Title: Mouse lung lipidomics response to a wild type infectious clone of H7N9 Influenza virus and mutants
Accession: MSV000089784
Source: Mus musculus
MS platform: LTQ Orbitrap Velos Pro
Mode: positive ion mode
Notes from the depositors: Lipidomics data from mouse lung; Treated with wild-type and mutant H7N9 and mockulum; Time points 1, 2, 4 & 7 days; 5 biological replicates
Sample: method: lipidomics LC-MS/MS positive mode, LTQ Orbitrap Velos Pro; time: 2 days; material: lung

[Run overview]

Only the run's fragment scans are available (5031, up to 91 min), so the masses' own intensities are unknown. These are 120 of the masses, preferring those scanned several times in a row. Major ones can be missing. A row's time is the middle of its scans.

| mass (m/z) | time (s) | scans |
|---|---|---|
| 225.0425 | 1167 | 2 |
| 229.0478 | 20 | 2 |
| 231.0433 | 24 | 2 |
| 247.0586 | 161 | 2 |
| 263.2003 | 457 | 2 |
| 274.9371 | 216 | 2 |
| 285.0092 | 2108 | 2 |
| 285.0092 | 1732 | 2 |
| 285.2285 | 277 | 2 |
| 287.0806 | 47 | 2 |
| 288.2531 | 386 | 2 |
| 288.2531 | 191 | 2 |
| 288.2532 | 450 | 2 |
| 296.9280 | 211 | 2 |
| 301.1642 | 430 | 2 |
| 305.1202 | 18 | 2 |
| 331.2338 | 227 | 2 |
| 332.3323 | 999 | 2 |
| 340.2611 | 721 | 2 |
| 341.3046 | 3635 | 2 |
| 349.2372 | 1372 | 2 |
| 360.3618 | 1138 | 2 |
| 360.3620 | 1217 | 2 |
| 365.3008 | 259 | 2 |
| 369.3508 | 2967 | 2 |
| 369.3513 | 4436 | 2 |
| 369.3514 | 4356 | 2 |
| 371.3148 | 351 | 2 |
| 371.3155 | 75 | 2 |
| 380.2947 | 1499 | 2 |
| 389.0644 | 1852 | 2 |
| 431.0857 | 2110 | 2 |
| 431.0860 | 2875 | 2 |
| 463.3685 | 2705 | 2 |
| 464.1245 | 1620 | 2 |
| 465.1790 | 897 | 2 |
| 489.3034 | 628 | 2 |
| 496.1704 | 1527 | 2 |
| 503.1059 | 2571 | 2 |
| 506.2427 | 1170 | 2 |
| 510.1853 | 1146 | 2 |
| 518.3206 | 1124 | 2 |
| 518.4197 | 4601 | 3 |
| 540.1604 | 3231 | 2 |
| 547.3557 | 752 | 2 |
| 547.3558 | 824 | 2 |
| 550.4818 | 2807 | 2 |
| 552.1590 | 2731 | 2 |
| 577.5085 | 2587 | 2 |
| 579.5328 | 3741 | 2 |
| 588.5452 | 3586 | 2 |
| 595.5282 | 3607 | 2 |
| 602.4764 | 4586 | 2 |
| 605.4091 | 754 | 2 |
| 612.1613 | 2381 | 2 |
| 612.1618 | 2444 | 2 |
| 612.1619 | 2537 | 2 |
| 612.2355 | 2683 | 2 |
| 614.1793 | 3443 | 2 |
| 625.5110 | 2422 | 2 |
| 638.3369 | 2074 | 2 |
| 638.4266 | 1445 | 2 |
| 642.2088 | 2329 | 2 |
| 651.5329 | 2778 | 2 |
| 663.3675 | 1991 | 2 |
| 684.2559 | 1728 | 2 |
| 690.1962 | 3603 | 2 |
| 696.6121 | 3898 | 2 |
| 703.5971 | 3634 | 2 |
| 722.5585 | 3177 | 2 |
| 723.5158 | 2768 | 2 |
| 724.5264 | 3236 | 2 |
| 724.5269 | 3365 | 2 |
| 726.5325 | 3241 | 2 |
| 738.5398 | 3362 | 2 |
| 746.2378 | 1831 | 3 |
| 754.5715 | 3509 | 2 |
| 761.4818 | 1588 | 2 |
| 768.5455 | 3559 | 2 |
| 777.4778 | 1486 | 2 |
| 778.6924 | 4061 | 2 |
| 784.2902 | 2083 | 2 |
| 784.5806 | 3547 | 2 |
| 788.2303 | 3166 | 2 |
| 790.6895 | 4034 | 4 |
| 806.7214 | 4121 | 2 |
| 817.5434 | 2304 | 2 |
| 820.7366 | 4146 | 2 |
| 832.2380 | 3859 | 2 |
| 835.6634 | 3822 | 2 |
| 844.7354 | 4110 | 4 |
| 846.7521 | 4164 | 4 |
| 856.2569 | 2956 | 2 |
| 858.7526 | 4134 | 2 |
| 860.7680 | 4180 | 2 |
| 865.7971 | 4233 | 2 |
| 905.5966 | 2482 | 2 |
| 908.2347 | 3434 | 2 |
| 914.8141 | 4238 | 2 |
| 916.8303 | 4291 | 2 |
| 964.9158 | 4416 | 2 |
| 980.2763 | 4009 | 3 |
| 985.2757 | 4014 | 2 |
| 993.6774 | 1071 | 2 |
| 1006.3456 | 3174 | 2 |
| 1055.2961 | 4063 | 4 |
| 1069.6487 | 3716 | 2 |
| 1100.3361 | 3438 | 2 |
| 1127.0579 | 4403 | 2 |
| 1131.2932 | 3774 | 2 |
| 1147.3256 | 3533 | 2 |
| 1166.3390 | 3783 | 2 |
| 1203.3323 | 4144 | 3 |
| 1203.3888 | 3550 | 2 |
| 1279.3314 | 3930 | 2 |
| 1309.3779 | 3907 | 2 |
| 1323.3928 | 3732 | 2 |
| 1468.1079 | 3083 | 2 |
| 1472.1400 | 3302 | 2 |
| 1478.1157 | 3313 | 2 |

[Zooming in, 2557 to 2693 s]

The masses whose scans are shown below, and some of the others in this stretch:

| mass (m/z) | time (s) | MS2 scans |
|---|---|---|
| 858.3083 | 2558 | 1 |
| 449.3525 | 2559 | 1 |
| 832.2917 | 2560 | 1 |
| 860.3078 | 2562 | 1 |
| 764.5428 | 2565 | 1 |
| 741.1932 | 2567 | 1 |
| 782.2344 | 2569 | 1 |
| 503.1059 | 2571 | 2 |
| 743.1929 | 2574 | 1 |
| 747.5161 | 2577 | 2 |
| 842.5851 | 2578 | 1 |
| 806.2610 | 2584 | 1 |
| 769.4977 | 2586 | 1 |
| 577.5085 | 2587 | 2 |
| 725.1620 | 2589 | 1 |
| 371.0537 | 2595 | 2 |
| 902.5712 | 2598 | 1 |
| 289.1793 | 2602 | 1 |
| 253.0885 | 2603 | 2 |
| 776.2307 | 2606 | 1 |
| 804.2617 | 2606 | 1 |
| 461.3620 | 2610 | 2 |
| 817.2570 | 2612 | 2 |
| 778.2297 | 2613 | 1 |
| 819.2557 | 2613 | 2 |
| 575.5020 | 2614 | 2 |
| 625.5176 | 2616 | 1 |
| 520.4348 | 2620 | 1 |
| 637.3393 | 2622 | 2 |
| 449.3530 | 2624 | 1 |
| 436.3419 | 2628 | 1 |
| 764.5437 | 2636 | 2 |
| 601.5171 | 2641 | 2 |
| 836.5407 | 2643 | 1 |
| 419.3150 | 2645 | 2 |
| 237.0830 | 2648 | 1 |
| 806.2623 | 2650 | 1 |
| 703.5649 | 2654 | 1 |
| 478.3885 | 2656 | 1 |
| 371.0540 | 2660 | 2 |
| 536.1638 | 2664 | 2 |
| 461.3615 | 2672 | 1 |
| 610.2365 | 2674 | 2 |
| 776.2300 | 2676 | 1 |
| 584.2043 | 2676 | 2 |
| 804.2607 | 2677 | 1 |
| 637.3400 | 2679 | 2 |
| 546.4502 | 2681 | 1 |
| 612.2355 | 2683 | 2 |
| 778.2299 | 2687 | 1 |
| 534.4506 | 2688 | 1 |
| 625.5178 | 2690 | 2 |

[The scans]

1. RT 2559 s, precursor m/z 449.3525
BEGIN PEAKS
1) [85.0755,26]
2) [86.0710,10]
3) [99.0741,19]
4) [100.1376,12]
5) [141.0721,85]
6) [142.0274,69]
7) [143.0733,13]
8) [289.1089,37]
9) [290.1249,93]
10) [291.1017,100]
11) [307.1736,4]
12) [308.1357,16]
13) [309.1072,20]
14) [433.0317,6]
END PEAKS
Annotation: Fragments with one fitting formula: 86.0710 C3H8N3+, 85.0755 C4H9N2+. No formula scored well. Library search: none.

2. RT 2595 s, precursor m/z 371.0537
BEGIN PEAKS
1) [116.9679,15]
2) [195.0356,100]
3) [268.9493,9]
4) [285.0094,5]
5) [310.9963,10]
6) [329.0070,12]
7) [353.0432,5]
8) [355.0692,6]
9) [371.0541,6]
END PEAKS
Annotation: Reads as metal adduct ion. A better scan would help confirm this.

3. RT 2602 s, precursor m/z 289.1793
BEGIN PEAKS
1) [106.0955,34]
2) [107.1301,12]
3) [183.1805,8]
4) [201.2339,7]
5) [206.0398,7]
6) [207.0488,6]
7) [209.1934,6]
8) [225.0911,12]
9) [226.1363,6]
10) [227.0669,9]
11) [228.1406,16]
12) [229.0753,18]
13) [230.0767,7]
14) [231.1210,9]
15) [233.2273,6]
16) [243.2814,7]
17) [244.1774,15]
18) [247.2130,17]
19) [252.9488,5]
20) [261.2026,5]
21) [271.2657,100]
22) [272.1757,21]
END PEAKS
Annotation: Ion formula probably C18H25O3+. Some main peaks are unassigned, so the spectrum may be mixed.

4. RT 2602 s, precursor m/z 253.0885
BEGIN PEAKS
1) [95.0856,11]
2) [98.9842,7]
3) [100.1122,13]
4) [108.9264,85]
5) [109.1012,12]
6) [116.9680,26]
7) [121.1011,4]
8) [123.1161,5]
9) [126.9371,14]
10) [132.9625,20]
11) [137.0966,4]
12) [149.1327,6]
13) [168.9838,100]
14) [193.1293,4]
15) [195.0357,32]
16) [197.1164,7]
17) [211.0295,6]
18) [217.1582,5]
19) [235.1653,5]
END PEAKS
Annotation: Fragments with one fitting formula: 149.1327 C11H17+, 123.1161 C9H15+, 109.1012 C8H13+, 95.0856 C7H11+. No formula scored well. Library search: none.

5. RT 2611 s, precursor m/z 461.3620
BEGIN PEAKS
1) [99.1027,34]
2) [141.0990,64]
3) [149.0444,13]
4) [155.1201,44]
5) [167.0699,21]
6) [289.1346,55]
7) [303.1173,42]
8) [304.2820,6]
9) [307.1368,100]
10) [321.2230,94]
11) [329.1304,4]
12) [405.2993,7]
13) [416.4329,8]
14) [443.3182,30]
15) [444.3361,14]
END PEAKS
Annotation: Ion formula C29H49O4+; adduct and structure open. A better scan would help confirm this. Some main peaks are unassigned, so the spectrum may be mixed.

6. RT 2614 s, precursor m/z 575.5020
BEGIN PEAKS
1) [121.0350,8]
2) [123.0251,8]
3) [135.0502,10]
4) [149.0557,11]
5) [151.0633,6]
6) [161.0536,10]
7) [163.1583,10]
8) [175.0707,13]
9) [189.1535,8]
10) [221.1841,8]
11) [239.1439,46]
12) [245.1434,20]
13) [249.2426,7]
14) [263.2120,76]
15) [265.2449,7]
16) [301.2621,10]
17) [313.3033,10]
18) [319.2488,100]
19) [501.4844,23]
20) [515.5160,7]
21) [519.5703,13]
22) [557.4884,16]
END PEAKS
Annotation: Ion formula C37H67O4+; adduct and structure open. A better scan would help confirm this.

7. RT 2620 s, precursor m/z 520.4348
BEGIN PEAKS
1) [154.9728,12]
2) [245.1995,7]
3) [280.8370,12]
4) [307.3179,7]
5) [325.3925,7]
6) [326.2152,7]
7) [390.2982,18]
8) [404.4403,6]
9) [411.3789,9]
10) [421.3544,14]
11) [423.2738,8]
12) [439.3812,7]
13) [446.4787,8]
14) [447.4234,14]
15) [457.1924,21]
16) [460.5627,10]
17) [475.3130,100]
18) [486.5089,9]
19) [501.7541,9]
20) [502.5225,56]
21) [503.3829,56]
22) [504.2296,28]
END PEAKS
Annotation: Ion formula probably C32H58NO4+. Some main peaks are unassigned, so the spectrum may be mixed.

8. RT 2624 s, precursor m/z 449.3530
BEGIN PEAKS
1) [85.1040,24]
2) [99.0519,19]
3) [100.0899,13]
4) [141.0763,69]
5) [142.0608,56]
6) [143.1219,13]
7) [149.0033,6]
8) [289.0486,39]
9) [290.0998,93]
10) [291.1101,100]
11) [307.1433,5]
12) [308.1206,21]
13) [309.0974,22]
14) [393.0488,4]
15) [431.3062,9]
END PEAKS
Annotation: Fragments with one fitting formula: 142.0608 C5H8N3O2+, 141.0763 C5H9N4O+. No formula scored well. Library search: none.

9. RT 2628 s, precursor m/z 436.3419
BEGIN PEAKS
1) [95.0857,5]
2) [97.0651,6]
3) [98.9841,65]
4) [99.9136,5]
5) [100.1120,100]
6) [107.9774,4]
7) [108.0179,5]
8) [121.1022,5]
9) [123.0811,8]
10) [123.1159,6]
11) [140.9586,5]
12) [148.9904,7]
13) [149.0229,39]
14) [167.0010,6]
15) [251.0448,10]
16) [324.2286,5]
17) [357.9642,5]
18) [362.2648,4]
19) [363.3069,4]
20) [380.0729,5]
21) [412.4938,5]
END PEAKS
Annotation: Fragments with one fitting formula: 123.0811 C8H11O+, 100.1120 C6H14N+, 97.0651 C6H9O+. No formula scored well. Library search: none.

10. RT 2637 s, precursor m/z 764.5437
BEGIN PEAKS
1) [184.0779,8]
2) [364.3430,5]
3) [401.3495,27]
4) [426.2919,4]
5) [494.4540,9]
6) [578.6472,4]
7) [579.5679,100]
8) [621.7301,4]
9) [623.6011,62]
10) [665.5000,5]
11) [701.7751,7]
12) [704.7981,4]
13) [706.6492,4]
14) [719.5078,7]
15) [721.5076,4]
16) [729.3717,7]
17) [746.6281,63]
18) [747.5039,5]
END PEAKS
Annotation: Ion formula probably C40H79NO10P+. A better scan would help confirm this.
Assigned peaks: 579.5679 = C38H75O3+

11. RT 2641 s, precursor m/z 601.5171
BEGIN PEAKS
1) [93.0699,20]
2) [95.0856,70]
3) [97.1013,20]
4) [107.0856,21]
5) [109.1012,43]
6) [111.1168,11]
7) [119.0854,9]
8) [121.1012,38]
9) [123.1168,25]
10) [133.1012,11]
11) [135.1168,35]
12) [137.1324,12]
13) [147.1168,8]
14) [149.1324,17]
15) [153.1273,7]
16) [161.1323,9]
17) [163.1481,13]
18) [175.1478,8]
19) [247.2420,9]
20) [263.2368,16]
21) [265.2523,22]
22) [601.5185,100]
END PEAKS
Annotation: C39H69O4+; most likely C39H70O5 as [M+H-H2O]+. No structure assigned.
Assigned peaks: 93.0699 = C7H9+ | 95.0856 = C7H11+ | 97.1013 = C7H13+ | 107.0856 = C8H11+ | 109.1012 = C8H13+ | 111.1168 = C8H15+ | 119.0854 = C9H11+ | 121.1012 = C9H13+ | 123.1168 = C9H15+ | 133.1012 = C10H13+ | 135.1168 = C10H15+ | 137.1324 = C10H17+ | 147.1168 = C11H15+ | 149.1324 = C11H17+ | 153.1273 = C10H17O+ | 161.1323 = C12H17+ | 163.1481 = C12H19+ | 175.1478 = C13H19+ | 247.2420 = C18H31+ | 263.2368 = C18H31O+ | 265.2523 = C18H33O+ | 601.5185 = C39H69O4+ precursor

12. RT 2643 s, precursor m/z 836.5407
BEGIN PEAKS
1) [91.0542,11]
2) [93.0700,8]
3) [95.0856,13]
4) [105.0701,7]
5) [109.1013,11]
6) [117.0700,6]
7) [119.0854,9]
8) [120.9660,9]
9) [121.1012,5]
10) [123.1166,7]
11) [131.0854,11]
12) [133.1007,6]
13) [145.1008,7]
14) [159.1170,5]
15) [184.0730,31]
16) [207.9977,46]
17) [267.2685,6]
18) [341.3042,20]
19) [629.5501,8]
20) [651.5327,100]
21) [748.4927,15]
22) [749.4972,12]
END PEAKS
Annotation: Ion formula C46H79NO10P+; adduct and structure open. Likely class: Glycerophospholipids.
Assigned peaks: 91.0542 = C7H7+ | 93.0700 = C7H9+ | 95.0856 = C7H11+ | 105.0701 = C8H9+ | 109.1013 = C8H13+ | 117.0700 = C9H9+ | 119.0854 = C9H11+ | 121.1012 = C9H13+ | 123.1166 = C9H15+ | 131.0854 = C10H11+ | 133.1007 = C10H13+ | 145.1008 = C11H13+ | 159.1170 = C12H15+ | 184.0730 = C5H15NO4P+ | 267.2685 = C18H35O+ | 341.3042 = C21H41O3+ | 629.5501 = C41H73O4+ | 748.4927 = C42H71NO8P+ loss of C4H8O2

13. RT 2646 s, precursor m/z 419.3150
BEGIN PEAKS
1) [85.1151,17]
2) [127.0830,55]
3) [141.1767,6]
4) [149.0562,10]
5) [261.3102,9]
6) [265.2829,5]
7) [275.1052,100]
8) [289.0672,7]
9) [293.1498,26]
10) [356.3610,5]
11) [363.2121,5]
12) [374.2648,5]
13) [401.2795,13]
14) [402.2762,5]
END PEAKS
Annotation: Ion formula C26H43O4+; adduct and structure open. A better scan would help confirm this. Some main peaks are unassigned, so the spectrum may be mixed.

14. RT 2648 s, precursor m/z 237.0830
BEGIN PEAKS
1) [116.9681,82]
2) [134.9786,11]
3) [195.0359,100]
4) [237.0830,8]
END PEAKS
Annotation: Reads as inorganic or metal-containing ion.

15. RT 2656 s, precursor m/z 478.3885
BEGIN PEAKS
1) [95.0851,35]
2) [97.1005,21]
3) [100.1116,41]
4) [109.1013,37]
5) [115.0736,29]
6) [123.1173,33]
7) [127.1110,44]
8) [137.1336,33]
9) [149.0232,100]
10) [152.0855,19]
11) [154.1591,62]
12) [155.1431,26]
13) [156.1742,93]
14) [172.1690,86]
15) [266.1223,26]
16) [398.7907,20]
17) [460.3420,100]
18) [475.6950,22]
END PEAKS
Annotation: Ion formula probably C29H52NO4+. A better scan would help confirm this.
Assigned peaks: 95.0851 = C7H11+ | 97.1005 = C7H13+ | 100.1116 = C6H14N+ | 109.1013 = C8H13+ | 123.1173 = C9H15+ | 127.1110 = C8H15O+ | 149.0232 = C8H5O3+ | 154.1591 = C10H20N+ | 155.1431 = C10H19O+ | 156.1742 = C10H22N+ | 172.1690 = C10H22NO+

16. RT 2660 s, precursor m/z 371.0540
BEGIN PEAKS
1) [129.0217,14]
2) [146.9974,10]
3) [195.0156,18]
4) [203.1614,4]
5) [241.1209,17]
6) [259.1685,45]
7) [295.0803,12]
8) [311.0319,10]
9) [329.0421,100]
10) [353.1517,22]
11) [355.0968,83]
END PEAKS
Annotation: Reads as metal adduct ion. A better scan would help confirm this.

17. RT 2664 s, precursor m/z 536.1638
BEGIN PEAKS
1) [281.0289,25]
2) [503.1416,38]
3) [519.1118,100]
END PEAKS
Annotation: Reads as siloxane background ion. A better scan would help confirm this.

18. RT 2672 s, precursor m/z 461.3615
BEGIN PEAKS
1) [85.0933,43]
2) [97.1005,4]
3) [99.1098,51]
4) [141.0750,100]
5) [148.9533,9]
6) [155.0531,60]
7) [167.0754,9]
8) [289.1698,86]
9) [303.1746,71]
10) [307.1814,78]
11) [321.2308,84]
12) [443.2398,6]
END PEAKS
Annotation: Ion formula probably C29H49O4+. Another ion of the same compound would help confirm this. Some main peaks are unassigned, so the spectrum may be mixed.

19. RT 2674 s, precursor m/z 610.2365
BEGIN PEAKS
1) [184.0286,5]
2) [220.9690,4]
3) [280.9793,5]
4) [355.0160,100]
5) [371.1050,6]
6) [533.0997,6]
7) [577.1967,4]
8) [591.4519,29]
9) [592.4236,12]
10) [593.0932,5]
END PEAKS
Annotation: Reads as siloxane background ion. A better scan would help confirm this.

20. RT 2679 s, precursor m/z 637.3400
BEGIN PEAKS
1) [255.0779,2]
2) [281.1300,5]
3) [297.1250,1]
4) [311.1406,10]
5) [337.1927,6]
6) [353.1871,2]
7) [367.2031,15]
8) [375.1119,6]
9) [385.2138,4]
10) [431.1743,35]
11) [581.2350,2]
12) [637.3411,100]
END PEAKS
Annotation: Formula candidates: C34H55O7P2+, score 0.35. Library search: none.

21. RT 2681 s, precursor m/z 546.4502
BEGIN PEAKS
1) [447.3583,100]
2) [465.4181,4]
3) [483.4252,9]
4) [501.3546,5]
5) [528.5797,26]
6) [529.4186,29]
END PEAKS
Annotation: Ion formula probably C34H60NO4+.

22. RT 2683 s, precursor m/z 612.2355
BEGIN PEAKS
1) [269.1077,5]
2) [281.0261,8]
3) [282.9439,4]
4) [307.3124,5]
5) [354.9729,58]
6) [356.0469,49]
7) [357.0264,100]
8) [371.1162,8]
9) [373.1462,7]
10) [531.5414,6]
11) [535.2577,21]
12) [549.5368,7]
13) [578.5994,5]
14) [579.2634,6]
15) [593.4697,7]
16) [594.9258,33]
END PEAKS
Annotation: Reads as siloxane background ion. A better scan would help confirm this.

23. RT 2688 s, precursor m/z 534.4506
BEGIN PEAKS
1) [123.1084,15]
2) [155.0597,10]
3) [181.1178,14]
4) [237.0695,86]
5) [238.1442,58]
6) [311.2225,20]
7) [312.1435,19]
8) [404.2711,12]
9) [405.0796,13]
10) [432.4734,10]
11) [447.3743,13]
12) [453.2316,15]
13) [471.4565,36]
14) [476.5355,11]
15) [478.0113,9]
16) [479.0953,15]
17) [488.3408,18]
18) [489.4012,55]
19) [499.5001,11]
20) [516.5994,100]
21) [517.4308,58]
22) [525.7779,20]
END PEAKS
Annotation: Ion formula probably C33H60NO4+.

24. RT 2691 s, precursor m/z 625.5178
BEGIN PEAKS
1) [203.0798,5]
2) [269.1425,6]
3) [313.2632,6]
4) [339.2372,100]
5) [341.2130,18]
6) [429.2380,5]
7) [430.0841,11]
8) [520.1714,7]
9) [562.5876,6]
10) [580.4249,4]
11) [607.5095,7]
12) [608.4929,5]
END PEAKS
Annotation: Ion formula C41H69O4+; adduct and structure open. A better scan would help confirm this. Some main peaks are unassigned, so the spectrum may be mixed.

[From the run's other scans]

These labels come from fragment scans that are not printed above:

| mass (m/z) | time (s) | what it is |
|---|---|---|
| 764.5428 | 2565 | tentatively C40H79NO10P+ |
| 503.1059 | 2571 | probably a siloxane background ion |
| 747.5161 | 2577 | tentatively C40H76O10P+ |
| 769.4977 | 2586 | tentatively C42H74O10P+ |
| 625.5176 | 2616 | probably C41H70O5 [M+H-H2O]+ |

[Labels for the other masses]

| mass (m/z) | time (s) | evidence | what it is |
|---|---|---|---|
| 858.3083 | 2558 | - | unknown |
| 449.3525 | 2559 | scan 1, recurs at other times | unknown (perhaps background, or a peak's tail) |
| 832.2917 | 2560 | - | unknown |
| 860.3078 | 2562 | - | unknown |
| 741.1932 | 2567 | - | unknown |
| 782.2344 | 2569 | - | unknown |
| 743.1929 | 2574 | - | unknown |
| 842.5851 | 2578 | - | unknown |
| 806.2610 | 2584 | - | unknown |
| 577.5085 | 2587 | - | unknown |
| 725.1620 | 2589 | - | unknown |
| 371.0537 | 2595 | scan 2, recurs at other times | probably a metal adduct ion (perhaps background, or a peak's tail) |
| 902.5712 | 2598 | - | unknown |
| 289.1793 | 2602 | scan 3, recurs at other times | tentatively C18H25O3+ (the spectrum may be mixed) (perhaps background, or a peak's tail) |
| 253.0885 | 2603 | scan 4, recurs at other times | unknown (perhaps background, or a peak's tail) |
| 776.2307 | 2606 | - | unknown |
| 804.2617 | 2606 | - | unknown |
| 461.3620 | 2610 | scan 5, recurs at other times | probably C29H49O4+ (the spectrum may be mixed) (perhaps background, or a peak's tail) |
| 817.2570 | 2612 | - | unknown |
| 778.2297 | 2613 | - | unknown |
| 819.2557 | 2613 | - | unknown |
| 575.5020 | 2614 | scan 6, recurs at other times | probably C37H67O4+ (perhaps background, or a peak's tail) |
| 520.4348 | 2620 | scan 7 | tentatively C32H58NO4+ (the spectrum may be mixed) |
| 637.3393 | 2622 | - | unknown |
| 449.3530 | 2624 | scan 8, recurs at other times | unknown (perhaps background, or a peak's tail) |
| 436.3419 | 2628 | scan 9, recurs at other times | unknown (perhaps background, or a peak's tail) |
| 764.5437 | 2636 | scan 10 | tentatively C40H79NO10P+ |
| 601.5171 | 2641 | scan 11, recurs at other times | probably C39H70O5 [M+H-H2O]+ (perhaps background, or a peak's tail) |
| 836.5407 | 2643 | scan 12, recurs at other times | C46H79NO10P+ (perhaps background, or a peak's tail) |
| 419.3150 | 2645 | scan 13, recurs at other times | probably C26H43O4+ (the spectrum may be mixed) (perhaps background, or a peak's tail) |
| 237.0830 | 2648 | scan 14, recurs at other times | probably an inorganic or metal-containing ion (perhaps background, or a peak's tail) |
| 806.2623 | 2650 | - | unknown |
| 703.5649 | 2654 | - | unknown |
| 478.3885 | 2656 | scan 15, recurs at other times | tentatively C29H52NO4+ (perhaps background, or a peak's tail) |
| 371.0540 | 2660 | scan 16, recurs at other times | probably a metal adduct ion (perhaps background, or a peak's tail) |
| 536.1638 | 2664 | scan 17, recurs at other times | probably a siloxane background ion (perhaps background, or a peak's tail) |
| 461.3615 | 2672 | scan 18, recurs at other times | tentatively C29H49O4+ (the spectrum may be mixed) (perhaps background, or a peak's tail) |
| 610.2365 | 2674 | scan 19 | probably a siloxane background ion |
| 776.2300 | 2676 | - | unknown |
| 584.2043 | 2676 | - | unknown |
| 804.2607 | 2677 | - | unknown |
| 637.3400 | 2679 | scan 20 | unknown |
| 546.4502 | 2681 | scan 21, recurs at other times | tentatively C34H60NO4+ (perhaps background, or a peak's tail) |
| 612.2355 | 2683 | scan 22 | probably a siloxane background ion |
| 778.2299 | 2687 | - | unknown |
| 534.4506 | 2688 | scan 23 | tentatively C33H60NO4+ |
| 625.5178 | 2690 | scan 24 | probably C41H69O4+ (the spectrum may be mixed) |